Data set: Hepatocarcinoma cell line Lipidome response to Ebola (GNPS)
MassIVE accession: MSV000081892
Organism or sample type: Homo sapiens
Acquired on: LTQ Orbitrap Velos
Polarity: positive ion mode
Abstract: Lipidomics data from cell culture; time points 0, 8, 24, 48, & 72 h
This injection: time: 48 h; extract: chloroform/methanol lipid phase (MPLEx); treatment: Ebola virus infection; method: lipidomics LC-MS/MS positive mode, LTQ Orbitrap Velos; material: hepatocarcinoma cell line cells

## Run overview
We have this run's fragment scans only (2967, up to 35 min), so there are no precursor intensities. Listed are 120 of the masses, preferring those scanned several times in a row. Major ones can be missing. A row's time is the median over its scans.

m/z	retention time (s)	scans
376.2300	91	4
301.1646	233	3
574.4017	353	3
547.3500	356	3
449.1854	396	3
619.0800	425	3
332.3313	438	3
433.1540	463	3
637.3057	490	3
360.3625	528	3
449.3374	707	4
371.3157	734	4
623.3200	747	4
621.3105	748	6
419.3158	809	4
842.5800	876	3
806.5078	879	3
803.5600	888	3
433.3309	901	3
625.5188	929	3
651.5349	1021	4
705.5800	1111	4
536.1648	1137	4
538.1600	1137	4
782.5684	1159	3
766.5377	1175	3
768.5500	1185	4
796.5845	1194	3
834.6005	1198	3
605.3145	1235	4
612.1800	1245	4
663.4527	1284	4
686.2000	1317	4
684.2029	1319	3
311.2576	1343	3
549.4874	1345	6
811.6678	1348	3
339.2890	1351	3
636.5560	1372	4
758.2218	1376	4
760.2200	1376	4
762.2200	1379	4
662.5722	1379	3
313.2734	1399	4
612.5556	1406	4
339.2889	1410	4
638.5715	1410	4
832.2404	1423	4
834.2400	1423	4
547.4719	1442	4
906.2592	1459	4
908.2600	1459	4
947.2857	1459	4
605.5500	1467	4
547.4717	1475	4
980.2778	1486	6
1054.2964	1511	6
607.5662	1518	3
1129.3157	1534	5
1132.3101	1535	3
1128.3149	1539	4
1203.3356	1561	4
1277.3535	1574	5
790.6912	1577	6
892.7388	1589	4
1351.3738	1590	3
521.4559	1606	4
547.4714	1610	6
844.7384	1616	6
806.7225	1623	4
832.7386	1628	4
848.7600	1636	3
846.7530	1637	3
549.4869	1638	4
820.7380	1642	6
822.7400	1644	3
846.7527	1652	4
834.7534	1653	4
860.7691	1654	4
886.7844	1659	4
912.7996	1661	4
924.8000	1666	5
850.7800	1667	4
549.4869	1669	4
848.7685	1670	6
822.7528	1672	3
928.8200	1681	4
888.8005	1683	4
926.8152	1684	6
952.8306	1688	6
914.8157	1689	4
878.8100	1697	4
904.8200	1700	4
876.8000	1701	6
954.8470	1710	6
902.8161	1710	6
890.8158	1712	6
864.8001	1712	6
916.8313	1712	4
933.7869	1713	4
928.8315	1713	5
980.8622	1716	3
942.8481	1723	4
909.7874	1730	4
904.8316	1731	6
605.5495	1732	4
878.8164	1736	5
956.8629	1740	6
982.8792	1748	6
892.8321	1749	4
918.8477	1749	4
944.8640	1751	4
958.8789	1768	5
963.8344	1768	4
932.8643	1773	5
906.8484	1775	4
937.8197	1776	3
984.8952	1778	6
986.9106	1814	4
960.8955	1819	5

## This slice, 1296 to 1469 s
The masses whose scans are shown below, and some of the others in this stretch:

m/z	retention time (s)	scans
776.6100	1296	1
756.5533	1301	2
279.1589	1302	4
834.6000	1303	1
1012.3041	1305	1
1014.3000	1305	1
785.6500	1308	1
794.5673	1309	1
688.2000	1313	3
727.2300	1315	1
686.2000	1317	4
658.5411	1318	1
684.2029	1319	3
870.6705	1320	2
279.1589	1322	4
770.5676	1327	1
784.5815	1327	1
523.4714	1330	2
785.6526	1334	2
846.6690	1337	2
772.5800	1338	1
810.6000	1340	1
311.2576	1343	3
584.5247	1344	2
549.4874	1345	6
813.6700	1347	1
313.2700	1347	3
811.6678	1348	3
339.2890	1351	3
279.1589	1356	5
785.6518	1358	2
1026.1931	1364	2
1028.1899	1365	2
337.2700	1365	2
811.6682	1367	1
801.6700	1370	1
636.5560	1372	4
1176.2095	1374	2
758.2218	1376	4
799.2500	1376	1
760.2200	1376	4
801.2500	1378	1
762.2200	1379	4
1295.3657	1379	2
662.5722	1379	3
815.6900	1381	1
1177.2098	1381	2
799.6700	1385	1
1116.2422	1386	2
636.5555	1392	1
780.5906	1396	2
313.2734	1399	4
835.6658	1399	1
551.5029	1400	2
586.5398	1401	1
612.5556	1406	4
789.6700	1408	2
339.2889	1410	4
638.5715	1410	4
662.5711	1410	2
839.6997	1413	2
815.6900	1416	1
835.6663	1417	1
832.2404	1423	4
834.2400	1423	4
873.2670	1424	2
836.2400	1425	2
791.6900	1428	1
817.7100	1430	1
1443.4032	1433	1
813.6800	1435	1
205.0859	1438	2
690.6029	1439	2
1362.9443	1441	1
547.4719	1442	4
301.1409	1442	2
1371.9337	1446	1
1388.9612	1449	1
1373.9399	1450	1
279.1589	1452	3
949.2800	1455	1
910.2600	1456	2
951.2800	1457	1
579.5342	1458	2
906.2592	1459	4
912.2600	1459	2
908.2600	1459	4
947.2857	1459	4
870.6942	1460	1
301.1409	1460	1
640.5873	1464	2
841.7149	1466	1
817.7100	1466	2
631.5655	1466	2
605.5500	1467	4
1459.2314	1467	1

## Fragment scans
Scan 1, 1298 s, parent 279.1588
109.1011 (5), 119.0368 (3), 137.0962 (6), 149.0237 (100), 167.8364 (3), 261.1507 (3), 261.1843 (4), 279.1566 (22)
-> Tentatively Dibutyl phthalate, CCCCOC(=O)c1ccccc1C(=O)OCCCC or a related isomer (C16H22O4, [M+H]+). Class: Benzene and substituted derivatives.

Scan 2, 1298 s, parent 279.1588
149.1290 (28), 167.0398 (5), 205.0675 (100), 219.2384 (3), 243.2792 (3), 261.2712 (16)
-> Ion formula probably C16H23O4+. A better scan would help confirm this. Some main peaks are unassigned, so the spectrum may be mixed.

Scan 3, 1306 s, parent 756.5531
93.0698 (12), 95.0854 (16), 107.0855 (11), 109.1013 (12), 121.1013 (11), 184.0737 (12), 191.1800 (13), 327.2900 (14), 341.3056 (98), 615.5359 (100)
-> Ion formula C42H79NO8P+; adduct and structure open.

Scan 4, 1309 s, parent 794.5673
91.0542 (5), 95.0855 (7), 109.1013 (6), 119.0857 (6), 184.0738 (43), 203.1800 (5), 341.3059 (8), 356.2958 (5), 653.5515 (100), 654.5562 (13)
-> Ion formula C45H81NO8P+; adduct and structure open.

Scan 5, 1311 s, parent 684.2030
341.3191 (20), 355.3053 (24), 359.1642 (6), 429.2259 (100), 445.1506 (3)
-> Likely siloxane background ion. A better scan would help confirm this.

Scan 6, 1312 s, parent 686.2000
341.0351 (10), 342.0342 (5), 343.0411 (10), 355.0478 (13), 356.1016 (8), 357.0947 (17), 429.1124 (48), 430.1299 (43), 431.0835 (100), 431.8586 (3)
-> Likely siloxane background ion. A better scan would help confirm this.

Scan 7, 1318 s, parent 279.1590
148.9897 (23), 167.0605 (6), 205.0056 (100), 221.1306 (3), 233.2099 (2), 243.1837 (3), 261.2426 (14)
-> Ion formula C16H23O4+; adduct and structure open. A better scan would help confirm this. Some main peaks are unassigned, so the spectrum may be mixed.

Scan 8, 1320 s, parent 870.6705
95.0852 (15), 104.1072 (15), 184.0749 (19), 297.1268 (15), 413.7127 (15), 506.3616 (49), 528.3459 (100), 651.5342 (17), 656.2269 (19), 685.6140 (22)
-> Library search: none. Formula: undetermined. Low-mass fragments fit 104.1072 C5H14NO+, 95.0852 C7H11+.

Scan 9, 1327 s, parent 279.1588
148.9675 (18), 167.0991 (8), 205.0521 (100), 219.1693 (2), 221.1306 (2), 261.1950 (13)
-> Ion formula C16H23O4+; adduct and structure open. A better scan would help confirm this. Some main peaks are unassigned, so the spectrum may be mixed.

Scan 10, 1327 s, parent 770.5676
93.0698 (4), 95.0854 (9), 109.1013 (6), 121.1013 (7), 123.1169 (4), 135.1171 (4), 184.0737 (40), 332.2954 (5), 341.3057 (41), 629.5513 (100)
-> Peaks explained: 629.5513 C41H73O4+, 341.3057 C21H41O3+, 184.0737 C5H15NO4P+, 95.0854 C7H11+. Ion formula C43H81NO8P+; adduct and structure open.

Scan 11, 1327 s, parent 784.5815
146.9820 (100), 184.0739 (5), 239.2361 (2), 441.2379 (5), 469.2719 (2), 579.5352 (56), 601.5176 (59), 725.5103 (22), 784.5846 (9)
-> Ion formula probably C42H84NNaO8P+.

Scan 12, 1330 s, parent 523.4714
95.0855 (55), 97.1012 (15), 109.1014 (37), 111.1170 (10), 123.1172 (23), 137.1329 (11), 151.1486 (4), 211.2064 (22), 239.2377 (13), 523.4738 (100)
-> Fragments: 123.1172 C9H15+, 109.1014 C8H13+, 95.0855 C7H11+. Ion formula probably C33H63O4+.

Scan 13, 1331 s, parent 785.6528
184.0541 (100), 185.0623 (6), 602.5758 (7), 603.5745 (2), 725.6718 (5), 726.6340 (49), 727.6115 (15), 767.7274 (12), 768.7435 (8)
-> Ion formula probably C45H90N2O6P+. A better scan would help confirm this. Some main peaks are unassigned, so the spectrum may be mixed.

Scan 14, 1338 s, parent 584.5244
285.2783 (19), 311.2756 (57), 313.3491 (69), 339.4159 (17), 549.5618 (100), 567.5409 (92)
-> Ion formula probably C35H70NO5+. Some main peaks are unassigned, so the spectrum may be mixed.

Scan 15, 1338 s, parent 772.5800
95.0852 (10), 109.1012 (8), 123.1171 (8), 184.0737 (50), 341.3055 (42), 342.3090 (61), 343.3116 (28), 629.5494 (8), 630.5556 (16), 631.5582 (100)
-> Assigned product ions: 341.3055 C21H41O3+, 184.0737 C5H15NO4P+. Formula only (level 4): ion C43H83NO8P+; adduct uncertain.

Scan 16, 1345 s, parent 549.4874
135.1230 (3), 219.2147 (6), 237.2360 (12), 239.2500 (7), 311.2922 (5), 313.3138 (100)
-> Ion formula C35H65O4+; adduct and structure open. A better scan would help confirm this. Some main peaks are unassigned, so the spectrum may be mixed.

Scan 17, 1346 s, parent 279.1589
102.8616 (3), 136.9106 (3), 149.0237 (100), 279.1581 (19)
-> Ion C16H23O4+, likely [M+H]+ of C16H22O4; structure open.
Ranked candidates for C16H22O4 [M+H]+: Dibutyl phthalate, CCCCOC(=O)c1ccccc1C(=O)OCCCC 0.27; Octyl hydrogen phthalate, CCCCCCCCOC(=O)c1ccccc1C(=O)O 0.08; Diisobutyl phthalate, CC(C)COC(=O)c1ccccc1C(=O)OCC(C)C 0.06; none of these 0.59

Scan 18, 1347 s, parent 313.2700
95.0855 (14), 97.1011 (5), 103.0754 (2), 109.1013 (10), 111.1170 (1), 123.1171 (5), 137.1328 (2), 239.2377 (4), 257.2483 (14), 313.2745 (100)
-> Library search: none. Formula: undetermined. Low-mass fragments fit 111.1170 C8H15+, 109.1013 C8H13+, 103.0754 C5H11O2+, 97.1011 C7H13+, 95.0855 C7H11+.

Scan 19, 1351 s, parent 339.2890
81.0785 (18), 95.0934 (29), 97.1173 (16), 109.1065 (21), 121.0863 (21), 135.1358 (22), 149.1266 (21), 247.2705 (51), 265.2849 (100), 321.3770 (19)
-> Ion formula C21H39O3+; adduct and structure open. A better scan would help confirm this. Some main peaks are unassigned, so the spectrum may be mixed.

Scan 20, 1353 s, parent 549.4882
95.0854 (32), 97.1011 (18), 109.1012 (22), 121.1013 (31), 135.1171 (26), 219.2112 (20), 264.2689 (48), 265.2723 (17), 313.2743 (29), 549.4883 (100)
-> Fragments: 313.2743 C19H37O3+, 135.1171 C10H15+, 121.1013 C9H13+, 95.0854 C7H11+. Ion formula C35H65O4+; adduct and structure open. Class: Glycerolipids.

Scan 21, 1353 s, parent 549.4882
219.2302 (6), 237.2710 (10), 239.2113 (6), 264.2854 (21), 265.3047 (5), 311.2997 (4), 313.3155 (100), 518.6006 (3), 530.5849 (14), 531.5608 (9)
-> Ion formula C35H65O4+; adduct and structure open. A better scan would help confirm this. Some main peaks are unassigned, so the spectrum may be mixed.

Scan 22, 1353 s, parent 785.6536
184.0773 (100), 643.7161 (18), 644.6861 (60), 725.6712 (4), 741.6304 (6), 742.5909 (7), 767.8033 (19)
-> Ion formula probably C45H90N2O6P+.

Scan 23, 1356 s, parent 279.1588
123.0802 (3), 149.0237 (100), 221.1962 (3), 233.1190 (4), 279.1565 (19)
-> Ion C16H23O4+, likely [M+H]+ of C16H22O4; structure open.

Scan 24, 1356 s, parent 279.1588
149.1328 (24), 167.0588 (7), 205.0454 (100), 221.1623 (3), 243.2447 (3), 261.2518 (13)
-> Ion formula C16H23O4+; adduct and structure open. A better scan would help confirm this. Some main peaks are unassigned, so the spectrum may be mixed.

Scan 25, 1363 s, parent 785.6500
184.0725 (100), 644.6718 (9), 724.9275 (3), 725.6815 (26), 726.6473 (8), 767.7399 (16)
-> sphingomyelin; SM 40:2;O2; C45H89N2O6P; [M+H]+. Only the total of carbons and double bonds is known.

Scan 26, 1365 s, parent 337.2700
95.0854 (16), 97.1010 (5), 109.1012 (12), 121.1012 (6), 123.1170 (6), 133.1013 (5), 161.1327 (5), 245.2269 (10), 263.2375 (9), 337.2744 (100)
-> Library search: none. Formula: undetermined. Low-mass fragments fit 123.1170 C9H15+, 121.1012 C9H13+, 109.1012 C8H13+, 97.1010 C7H13+, 95.0854 C7H11+.

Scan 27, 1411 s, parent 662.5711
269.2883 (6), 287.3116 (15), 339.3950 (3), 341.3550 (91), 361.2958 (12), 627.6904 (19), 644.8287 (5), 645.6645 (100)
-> Ion formula C41H76NO5+; adduct and structure open. A better scan would help confirm this. Some main peaks are unassigned, so the spectrum may be mixed.

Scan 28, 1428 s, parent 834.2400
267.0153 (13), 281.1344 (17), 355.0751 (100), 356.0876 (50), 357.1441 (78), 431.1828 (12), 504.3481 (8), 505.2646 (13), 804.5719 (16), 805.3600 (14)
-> Likely siloxane background ion. A better scan would help confirm this.

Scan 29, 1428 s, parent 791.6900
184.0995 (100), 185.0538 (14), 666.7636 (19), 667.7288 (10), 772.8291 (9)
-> Tentatively the lipid SM 40:0;O2 (C45H93N2O6P, [M+H]+). What was isolated is the M+2 isotope of that ion.

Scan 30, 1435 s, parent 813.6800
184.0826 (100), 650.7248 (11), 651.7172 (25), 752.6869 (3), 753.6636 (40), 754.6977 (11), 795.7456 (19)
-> Ion formula probably C47H94N2O6P+. A better scan would help confirm this.

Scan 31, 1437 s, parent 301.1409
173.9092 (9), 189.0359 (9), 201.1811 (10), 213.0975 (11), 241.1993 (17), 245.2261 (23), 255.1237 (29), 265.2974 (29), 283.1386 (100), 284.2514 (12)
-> Ion formula probably C16H22NaO4+. A better scan would help confirm this. Some main peaks are unassigned, so the spectrum may be mixed.

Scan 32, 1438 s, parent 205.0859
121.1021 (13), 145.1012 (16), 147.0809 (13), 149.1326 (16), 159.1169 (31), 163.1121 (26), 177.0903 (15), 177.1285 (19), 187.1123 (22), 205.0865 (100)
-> Ion formula probably C12H13O3+. A better scan would help confirm this.

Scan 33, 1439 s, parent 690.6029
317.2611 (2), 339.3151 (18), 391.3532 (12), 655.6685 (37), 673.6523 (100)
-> Ion formula probably C43H80NO5+. Some main peaks are unassigned, so the spectrum may be mixed.

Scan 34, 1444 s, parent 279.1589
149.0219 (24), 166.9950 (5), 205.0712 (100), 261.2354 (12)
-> Ion formula C16H23O4+; adduct and structure open. A better scan would help confirm this. Some main peaks are unassigned, so the spectrum may be mixed.

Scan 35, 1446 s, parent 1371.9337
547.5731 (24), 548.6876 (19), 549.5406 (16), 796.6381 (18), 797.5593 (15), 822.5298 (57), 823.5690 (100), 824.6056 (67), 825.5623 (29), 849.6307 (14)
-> Ion formula probably C75H137O17P2+. This ion alone may not settle the call. Some main peaks are unassigned, so the spectrum may be mixed.

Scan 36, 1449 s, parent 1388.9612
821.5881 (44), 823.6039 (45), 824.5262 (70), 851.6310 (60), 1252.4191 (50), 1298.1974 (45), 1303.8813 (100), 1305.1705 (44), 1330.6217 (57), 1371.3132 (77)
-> Ion formula probably C75H140NO17P2+. This ion alone may not settle the call.

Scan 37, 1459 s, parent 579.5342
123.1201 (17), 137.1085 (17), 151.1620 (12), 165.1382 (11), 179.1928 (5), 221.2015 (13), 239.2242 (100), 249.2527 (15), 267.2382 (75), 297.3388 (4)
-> Ion formula C37H71O4+; adduct and structure open. A better scan would help confirm this.

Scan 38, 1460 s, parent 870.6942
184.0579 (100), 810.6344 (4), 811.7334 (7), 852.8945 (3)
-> Ion formula probably C50H97NO8P+.

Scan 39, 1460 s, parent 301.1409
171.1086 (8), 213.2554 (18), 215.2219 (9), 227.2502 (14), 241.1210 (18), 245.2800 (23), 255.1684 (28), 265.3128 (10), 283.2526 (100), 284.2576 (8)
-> Ion formula C16H22NaO4+; adduct and structure open. This ion alone may not settle the call. Some main peaks are unassigned, so the spectrum may be mixed.

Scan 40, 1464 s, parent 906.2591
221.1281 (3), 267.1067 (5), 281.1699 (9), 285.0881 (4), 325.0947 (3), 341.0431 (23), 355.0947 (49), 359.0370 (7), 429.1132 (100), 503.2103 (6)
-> Likely siloxane background ion. A better scan would help confirm this.

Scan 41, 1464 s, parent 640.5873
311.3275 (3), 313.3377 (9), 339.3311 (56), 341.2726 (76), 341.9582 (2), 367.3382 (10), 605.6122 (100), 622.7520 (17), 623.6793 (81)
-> Ion formula probably C39H78NO5+. Some main peaks are unassigned, so the spectrum may be mixed.

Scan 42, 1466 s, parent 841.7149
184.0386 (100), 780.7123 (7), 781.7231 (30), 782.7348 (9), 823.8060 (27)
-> Ion formula probably C49H98N2O6P+.

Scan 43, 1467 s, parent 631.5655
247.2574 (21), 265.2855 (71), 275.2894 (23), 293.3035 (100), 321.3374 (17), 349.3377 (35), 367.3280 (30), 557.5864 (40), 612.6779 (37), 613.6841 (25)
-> Ion formula probably C41H75O4+. Some main peaks are unassigned, so the spectrum may be mixed.

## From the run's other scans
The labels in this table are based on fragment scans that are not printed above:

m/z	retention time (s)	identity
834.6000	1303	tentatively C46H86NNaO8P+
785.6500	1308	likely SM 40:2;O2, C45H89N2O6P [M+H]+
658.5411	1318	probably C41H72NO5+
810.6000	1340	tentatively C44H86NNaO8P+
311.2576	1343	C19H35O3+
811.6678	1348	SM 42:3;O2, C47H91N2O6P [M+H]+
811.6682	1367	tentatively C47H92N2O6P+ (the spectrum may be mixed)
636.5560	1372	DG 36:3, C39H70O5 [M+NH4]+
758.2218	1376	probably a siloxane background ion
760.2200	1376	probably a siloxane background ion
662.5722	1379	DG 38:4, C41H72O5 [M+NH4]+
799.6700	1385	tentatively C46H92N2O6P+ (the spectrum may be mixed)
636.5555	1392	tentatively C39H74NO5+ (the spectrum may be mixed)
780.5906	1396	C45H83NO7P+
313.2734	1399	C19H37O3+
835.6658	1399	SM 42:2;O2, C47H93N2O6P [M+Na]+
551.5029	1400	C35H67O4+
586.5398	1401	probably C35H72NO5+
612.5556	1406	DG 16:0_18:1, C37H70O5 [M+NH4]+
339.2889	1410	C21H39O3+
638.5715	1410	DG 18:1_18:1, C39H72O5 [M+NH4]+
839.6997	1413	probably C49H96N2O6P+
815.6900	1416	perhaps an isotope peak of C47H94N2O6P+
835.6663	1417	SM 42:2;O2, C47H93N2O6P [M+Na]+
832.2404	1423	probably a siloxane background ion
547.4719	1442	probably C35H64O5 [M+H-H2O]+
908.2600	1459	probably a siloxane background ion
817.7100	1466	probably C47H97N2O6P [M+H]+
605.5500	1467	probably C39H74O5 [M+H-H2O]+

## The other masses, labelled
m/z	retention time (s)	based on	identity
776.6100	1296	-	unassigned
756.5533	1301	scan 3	C42H79NO8P+
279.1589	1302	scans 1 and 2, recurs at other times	tentatively Dibutyl phthalate or an isomer, C16H22O4 [M+H]+, usually a lab contaminant (perhaps background, or a peak's tail)
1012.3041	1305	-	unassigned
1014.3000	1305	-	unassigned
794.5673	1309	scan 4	C45H81NO8P+
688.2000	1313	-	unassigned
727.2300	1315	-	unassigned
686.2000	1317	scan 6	probably a siloxane background ion
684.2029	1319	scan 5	probably a siloxane background ion
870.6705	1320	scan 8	unassigned
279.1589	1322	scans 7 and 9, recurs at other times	probably C16H23O4+ (the spectrum may be mixed) (perhaps background, or a peak's tail)
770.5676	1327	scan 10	C43H81NO8P+
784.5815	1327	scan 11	tentatively C42H84NNaO8P+
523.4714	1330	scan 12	tentatively C33H63O4+
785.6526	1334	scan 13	tentatively C45H90N2O6P+ (the spectrum may be mixed)
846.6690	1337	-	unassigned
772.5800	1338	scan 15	C43H83NO8P+
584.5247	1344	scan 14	tentatively C35H70NO5+ (the spectrum may be mixed)
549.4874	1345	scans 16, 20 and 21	probably C35H65O4+ (the spectrum may be mixed)
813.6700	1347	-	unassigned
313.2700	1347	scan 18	unassigned
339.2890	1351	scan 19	probably C21H39O3+ (the spectrum may be mixed)
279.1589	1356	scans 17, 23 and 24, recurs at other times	probably C16H22O4 [M+H]+ (perhaps background, or a peak's tail)
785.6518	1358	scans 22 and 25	SM 40:2;O2, C45H89N2O6P [M+H]+
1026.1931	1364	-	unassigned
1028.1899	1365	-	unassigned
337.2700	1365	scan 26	unassigned
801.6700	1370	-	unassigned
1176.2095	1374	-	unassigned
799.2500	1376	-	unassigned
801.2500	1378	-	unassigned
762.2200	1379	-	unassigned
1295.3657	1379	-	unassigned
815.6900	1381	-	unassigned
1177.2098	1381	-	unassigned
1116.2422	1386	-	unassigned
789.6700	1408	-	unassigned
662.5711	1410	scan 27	probably C41H76NO5+ (the spectrum may be mixed)
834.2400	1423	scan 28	probably a siloxane background ion
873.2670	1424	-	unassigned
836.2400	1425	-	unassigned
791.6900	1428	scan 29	perhaps an isotope peak of C45H94N2O6P+
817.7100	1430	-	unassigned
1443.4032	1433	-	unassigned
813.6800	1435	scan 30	tentatively C47H94N2O6P+
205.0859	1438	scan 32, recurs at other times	tentatively C12H13O3+ (perhaps background, or a peak's tail)
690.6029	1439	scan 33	tentatively C43H80NO5+ (the spectrum may be mixed)
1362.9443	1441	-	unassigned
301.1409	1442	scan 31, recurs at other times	tentatively C16H22NaO4+ (the spectrum may be mixed) (perhaps background, or a peak's tail)
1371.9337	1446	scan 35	tentatively C75H137O17P2+ (the spectrum may be mixed)
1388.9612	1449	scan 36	tentatively C75H140NO17P2+
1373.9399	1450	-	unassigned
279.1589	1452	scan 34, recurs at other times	probably C16H23O4+ (the spectrum may be mixed) (perhaps background, or a peak's tail)
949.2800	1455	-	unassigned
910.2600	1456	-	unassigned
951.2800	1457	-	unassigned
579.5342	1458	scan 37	probably C37H71O4+
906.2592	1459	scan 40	probably a siloxane background ion
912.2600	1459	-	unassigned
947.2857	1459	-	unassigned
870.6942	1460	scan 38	tentatively C50H97NO8P+
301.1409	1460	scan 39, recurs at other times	probably C16H22NaO4+ (the spectrum may be mixed) (perhaps background, or a peak's tail)
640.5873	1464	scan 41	tentatively C39H78NO5+ (the spectrum may be mixed)
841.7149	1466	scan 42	tentatively C49H98N2O6P+
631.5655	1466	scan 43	tentatively C41H75O4+ (the spectrum may be mixed)
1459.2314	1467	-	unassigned